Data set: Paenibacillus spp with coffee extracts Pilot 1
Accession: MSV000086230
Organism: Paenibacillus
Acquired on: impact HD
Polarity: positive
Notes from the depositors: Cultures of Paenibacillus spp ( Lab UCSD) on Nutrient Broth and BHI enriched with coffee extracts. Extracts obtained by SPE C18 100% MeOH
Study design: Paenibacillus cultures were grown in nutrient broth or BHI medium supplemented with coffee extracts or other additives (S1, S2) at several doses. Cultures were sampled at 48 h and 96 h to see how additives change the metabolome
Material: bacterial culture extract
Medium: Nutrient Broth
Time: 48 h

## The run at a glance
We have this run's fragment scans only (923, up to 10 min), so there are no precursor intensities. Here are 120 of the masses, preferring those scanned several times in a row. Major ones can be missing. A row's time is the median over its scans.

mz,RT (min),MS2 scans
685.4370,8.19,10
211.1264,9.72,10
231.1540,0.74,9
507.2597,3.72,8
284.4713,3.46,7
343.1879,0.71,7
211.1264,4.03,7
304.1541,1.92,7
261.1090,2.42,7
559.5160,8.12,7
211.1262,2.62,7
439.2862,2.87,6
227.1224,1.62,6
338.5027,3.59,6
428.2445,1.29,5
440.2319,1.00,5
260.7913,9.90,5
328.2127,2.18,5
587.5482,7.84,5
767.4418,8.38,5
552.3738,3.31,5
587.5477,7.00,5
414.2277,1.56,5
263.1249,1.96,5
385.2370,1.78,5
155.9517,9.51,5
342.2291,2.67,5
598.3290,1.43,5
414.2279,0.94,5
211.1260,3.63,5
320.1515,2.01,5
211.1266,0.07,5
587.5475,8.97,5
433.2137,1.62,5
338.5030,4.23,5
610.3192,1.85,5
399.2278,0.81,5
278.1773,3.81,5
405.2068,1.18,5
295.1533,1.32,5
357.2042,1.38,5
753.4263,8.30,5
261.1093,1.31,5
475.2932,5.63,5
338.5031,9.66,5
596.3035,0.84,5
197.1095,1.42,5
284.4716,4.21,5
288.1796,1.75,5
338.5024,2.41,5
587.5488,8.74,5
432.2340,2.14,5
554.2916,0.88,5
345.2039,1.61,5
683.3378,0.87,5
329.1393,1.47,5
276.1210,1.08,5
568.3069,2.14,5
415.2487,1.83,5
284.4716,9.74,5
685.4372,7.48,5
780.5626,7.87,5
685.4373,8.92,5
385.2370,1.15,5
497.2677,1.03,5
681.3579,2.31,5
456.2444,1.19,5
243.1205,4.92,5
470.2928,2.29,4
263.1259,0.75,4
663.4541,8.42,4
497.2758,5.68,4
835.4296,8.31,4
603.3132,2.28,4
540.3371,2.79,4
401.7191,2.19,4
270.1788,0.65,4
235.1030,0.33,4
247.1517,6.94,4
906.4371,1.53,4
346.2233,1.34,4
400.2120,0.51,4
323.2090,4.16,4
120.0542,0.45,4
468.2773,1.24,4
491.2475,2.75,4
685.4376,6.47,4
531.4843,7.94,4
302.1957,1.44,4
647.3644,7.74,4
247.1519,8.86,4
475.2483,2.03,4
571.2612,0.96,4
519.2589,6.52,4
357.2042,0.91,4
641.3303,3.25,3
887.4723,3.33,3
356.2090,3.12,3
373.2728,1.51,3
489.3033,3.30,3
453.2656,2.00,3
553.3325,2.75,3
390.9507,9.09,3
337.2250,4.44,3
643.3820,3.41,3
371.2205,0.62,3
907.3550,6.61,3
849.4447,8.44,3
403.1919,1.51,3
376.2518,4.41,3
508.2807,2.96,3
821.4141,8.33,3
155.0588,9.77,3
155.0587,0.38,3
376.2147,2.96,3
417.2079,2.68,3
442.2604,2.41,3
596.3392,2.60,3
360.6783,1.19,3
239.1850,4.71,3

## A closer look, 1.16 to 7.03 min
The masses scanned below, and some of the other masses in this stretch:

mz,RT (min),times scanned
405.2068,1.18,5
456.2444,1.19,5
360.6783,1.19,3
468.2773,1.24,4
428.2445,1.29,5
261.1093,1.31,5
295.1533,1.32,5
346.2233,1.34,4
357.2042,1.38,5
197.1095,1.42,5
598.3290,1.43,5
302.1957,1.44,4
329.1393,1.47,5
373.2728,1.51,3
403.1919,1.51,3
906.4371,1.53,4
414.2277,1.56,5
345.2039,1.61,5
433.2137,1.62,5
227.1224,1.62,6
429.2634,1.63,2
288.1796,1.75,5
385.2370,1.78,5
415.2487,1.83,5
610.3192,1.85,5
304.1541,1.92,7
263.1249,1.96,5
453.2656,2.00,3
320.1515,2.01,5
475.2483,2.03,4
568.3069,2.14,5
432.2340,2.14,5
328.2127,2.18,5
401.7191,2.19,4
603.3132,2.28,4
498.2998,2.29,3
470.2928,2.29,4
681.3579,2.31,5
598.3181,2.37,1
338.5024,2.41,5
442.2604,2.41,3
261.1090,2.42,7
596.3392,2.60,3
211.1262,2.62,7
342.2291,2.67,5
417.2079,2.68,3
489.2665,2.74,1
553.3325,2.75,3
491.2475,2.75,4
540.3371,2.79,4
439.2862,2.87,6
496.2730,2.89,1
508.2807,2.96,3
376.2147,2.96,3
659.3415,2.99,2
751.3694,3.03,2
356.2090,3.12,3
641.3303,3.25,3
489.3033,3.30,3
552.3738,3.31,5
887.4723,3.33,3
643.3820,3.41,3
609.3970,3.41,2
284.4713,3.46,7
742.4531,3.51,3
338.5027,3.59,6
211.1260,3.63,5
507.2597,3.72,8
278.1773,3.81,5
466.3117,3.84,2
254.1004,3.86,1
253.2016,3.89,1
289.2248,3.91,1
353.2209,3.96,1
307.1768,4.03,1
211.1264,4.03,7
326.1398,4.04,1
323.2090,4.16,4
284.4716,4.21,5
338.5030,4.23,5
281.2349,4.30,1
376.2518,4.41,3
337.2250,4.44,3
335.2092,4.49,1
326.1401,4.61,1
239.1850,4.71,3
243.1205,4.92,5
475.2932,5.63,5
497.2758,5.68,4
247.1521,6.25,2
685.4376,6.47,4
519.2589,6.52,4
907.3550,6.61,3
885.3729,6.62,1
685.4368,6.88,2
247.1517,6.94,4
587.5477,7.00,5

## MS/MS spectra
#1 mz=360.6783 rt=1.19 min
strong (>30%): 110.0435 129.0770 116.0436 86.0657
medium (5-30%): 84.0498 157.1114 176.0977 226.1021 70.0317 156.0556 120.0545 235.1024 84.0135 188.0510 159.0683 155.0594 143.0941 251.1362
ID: Small ions: 156.0556 C9H6N3+.

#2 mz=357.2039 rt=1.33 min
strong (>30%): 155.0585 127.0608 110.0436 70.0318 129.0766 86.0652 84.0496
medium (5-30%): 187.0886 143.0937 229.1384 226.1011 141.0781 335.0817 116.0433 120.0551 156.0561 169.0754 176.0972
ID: Unknown.

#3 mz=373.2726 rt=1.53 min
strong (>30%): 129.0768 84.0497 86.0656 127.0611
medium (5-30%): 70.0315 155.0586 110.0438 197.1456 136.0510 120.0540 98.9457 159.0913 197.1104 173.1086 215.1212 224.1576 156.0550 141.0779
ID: Small ions: 159.0913 C10H11N2+, 156.0550 C9H6N3+.

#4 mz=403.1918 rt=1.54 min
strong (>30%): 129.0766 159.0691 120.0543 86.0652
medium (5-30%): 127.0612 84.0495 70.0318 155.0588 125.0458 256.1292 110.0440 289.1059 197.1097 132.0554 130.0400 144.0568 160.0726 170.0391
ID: Small ions: 132.0554 C7H6N3+, 130.0400 C7H4N3+.

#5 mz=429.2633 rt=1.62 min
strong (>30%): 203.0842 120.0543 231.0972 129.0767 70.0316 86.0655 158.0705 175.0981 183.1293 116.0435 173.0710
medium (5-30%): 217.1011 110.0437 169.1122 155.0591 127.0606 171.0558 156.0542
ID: Small ions: 158.0705 C9H8N3+.

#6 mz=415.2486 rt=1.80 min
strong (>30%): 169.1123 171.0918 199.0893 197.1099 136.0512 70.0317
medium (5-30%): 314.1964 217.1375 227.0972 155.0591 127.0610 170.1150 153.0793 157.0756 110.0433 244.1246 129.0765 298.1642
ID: Small ions: 171.0918 C11H11N2+, 157.0756 C10H9N2+.

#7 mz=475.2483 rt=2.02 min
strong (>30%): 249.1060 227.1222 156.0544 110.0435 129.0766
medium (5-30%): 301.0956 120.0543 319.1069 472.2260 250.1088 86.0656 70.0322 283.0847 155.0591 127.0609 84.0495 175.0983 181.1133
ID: No confident match or formula.

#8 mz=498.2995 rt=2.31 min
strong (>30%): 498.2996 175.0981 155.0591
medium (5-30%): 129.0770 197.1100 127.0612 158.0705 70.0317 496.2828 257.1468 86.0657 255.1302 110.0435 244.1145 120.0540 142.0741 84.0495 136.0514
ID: Small ions: 158.0705 C9H8N3+.

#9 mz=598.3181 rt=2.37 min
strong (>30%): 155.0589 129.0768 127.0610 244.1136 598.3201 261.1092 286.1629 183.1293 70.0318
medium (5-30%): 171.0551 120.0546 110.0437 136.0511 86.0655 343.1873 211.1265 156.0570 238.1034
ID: Unknown.

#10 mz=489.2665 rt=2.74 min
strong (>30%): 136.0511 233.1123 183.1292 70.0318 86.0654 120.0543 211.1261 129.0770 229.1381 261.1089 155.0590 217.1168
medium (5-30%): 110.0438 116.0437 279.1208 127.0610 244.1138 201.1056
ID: No confident match or formula.

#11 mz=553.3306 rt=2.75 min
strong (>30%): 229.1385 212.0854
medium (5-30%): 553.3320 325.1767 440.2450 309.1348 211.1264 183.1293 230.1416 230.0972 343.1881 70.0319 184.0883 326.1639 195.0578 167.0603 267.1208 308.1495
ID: Unassigned.

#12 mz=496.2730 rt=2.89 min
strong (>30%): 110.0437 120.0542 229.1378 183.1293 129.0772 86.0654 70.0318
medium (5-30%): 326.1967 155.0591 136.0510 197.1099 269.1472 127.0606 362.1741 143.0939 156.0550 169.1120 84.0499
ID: Small ions: 156.0550 C9H6N3+.

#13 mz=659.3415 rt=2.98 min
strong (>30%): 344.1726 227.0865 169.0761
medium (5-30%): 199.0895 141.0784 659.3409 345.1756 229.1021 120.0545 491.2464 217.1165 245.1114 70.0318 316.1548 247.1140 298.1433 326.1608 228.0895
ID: Best ion formula, uncertain: C32H47N6O9+. This spectrum alone may not be enough to confirm it.
Structure candidates for C32H46N6O9 [M+H]+, most likely first:
  CC(N)C(=O)N1CCCC1C(=O)NC(Cc1ccccc1)C(=O)N1CCCC1C(=O)NC(CCC(=O)O)C(=O)NC(C(=O)O)C(C)C (in silico), p=0.13
  something else, p=0.87
Assigned peaks:
  169.0761 C11H9N2+
  247.1140 C7H15N6O4+
  298.1433 C18H20NO3+
  344.1726 C17H22N5O3+
  491.2464 C19H35N6O9+
  659.3409 C32H47N6O9+ precursor

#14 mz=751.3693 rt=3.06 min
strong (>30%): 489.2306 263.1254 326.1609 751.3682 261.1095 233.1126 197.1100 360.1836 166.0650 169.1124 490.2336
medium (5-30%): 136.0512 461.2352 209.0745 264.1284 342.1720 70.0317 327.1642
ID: Best ion formula, uncertain: C38H51N6O10+. This spectrum alone may not be enough to confirm it.
Structure candidates for C38H50N6O10 [M+H]+, most likely first:
  CC(C)C(NC(=O)C1CCCN1C(=O)C(N)Cc1ccc(O)cc1)C(=O)NC(CCC(=O)O)C(=O)N1CCCC1C(=O)NC(Cc1ccccc1)C(=O)O, p=0.42
  something else, p=0.58
Assigned peaks:
  166.0650 C12H8N+
  233.1126 C9H17N2O5+
  261.1095 C11H13N6O2+
  263.1254 C11H15N6O2+
  342.1720 C21H20N5+
  461.2352 C18H33N6O8+
  489.2306 C19H33N6O9+
  751.3682 C38H51N6O10+ precursor

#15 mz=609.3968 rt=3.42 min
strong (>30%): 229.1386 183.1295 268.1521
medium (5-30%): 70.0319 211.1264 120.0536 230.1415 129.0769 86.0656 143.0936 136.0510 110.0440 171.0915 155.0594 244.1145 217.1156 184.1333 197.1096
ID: Small ions: 171.0915 C11H11N2+.

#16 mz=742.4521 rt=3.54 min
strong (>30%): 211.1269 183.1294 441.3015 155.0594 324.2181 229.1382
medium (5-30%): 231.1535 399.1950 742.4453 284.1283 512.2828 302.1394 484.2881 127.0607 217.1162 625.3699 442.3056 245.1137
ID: Best ion formula, uncertain: C38H60N7O8+. This spectrum alone may not be enough to confirm it.
Structure candidates for C38H59N7O8 [M+H]+, most likely first:
  CCC(C)C(NC(=O)C(NC(=O)C1CCCN1C(=O)C(Cc1ccccc1)NC(=O)C1CCCN1C(=O)CN)C(C)CC)C(=O)NC(C(=O)O)C(C)C, p=0.13
  CCC(C)C(NC(=O)C1CCCN1C(=O)C(Cc1ccccc1)NC(=O)C1CCCN1C(=O)CN)C(=O)NC(CC(C)C)C(=O)NC(C(=O)O)C(C)C, p=0.07
  something else, p=0.80
Assigned peaks:
  127.0607 C4H7N4O+
  284.1283 C17H18NO3+
  399.1950 C27H27O3+
  512.2828 C22H38N7O7+
  625.3699 C33H49N6O6+
  742.4453 C38H60N7O8+ precursor

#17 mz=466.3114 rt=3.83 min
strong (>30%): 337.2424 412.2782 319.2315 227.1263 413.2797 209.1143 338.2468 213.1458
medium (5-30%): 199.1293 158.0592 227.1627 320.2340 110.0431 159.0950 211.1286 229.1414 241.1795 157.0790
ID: Losses from the precursor: 3 H2O to 412.2782.

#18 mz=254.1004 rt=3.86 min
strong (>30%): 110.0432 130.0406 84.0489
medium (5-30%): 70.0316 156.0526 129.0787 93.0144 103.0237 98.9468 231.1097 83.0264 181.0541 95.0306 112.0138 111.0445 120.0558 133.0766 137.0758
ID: No annotation.

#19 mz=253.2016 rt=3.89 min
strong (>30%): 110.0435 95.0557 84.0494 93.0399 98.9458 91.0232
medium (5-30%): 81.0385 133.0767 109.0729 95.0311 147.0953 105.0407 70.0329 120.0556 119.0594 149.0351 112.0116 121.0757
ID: Small ions: 121.0757 C7H9N2+.

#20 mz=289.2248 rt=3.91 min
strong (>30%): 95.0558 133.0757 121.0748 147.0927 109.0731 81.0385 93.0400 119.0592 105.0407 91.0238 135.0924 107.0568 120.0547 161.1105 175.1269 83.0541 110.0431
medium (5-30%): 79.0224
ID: No annotation.

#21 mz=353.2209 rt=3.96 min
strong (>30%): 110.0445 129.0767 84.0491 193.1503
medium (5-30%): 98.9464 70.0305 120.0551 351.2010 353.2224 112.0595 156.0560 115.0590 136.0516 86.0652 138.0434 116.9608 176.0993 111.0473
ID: No confident match or formula.

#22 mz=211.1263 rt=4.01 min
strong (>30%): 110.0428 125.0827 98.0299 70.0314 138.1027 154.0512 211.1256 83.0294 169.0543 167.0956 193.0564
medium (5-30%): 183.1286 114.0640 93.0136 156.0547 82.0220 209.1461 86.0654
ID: No annotation.

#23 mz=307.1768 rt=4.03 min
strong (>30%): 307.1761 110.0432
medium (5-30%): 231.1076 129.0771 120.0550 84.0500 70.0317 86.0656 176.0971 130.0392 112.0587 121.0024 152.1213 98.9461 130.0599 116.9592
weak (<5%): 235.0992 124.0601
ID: Small ions: 130.0392 C7H4N3+.

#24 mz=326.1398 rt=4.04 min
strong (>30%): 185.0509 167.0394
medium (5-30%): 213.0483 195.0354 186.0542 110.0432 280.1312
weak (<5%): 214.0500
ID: Best ion formula, uncertain: C19H20NO4+. Much of the strong signal is not assigned to this ion.

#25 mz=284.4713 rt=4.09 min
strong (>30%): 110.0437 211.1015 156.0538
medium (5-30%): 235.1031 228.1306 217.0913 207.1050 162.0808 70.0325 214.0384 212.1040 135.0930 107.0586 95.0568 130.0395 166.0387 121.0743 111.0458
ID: Unassigned.

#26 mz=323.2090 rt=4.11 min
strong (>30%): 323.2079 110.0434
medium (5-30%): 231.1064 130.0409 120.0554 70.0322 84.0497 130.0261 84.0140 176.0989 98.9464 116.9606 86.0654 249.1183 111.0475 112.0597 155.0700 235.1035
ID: Unassigned.

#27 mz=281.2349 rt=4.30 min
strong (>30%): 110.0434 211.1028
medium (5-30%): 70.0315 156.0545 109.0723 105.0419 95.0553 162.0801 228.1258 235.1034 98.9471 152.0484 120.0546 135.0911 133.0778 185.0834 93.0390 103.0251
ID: Small ions: 135.0911 C8H11N2+.

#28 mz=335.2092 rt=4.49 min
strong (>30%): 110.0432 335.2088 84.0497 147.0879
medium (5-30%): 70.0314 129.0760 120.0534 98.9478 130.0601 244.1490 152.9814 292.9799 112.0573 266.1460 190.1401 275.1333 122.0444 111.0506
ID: Unknown.

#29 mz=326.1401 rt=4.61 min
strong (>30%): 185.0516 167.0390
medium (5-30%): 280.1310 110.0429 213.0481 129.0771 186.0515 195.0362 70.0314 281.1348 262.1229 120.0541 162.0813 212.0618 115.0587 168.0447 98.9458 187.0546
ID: Best ion formula, uncertain: C19H20NO4+. Much of the strong signal is not assigned to this ion.

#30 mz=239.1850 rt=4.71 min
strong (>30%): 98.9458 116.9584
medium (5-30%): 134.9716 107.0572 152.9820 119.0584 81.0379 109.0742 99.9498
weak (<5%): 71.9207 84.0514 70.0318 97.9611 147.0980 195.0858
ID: Likely inorganic or metal-containing ion.

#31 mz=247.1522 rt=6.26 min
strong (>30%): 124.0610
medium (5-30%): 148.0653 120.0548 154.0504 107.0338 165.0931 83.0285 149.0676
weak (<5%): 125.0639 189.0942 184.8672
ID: Small ions: 107.0338 C3H7O4+.

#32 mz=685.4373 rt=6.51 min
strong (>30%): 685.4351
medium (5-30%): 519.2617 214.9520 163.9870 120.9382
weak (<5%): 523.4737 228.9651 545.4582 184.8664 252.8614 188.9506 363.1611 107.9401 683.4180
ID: Ion formula C42H63NaO4P+; adduct and structure open. This ion alone may not settle the call.

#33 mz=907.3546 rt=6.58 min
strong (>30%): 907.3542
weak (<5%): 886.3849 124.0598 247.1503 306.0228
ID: Best ion formula, uncertain: C42H60NaO20+. This scan alone may not settle the call.

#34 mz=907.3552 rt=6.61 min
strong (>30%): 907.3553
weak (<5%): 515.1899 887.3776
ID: Best ion formula, uncertain: C42H60NaO20+. This scan alone may not settle the call.

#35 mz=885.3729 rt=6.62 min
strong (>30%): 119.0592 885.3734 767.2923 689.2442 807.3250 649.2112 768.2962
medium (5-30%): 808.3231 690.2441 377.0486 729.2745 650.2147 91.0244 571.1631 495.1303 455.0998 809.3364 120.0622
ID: Best ion formula, uncertain: C42H61O20+. This ion alone may not settle the call.

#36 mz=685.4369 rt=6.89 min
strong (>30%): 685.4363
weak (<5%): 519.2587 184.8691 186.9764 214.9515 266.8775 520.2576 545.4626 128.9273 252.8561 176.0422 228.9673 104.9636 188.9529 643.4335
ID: Best ion formula, uncertain: C42H63NaO4P+. This ion alone may not settle the call.

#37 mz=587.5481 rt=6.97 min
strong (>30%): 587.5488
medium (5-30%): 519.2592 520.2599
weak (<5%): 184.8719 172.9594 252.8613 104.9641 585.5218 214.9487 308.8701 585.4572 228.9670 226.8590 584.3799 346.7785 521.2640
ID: Likely inorganic or metal-containing ion. This scan alone may not settle the call.

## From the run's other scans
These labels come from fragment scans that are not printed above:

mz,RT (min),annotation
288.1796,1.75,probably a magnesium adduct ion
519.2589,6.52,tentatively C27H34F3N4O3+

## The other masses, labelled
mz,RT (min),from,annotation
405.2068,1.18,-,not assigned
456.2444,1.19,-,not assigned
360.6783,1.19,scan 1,not assigned
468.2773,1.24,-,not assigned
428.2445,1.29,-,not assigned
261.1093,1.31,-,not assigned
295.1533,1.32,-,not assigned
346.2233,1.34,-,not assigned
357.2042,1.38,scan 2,not assigned
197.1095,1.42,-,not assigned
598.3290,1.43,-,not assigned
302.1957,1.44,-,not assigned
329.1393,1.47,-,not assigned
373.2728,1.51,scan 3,not assigned
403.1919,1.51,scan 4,not assigned
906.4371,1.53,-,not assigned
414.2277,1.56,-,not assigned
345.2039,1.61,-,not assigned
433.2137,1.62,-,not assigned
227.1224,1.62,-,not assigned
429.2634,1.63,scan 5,not assigned
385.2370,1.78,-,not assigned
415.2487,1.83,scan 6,not assigned
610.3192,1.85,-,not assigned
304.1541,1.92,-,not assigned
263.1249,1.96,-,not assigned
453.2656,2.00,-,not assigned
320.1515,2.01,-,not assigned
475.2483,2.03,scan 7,not assigned
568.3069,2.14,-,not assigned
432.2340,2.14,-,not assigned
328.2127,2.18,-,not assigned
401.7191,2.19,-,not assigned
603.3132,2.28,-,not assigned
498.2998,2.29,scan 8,not assigned
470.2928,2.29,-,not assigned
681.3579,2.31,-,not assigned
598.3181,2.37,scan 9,not assigned
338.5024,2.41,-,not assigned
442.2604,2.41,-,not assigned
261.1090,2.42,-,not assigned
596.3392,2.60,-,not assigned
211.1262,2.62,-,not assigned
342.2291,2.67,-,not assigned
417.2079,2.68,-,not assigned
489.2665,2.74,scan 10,not assigned
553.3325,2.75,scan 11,not assigned
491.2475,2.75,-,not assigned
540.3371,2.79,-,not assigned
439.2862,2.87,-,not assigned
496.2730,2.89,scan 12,not assigned
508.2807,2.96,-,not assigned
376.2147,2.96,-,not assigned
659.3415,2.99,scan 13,tentatively C32H47N6O9+
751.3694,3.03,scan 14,tentatively C38H51N6O10+
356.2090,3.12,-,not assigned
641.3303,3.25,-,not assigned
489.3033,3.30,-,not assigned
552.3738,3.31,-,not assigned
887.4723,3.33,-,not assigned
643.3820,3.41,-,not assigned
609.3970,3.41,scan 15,not assigned
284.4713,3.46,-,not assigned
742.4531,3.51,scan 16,tentatively C38H60N7O8+
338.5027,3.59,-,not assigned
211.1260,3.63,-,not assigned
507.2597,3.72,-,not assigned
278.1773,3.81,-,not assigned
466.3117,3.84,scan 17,not assigned
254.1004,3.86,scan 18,not assigned
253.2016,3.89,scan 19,not assigned
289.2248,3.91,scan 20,not assigned
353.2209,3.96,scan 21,not assigned
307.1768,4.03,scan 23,not assigned
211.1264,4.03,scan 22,not assigned
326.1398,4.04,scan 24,tentatively C19H20NO4+ (the spectrum may be mixed)
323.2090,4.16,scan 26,not assigned
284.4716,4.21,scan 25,not assigned
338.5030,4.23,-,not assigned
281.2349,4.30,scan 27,not assigned
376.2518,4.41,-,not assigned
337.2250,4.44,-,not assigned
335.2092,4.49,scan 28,not assigned
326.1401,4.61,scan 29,tentatively C19H20NO4+ (the spectrum may be mixed)
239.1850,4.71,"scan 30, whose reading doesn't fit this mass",not assigned
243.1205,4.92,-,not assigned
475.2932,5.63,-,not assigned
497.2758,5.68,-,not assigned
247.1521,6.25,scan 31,not assigned
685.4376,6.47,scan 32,probably C42H63NaO4P+
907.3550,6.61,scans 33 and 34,tentatively C42H60NaO20+
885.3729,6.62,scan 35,tentatively C42H61O20+
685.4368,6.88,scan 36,tentatively C42H63NaO4P+
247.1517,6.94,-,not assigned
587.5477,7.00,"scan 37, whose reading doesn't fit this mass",not assigned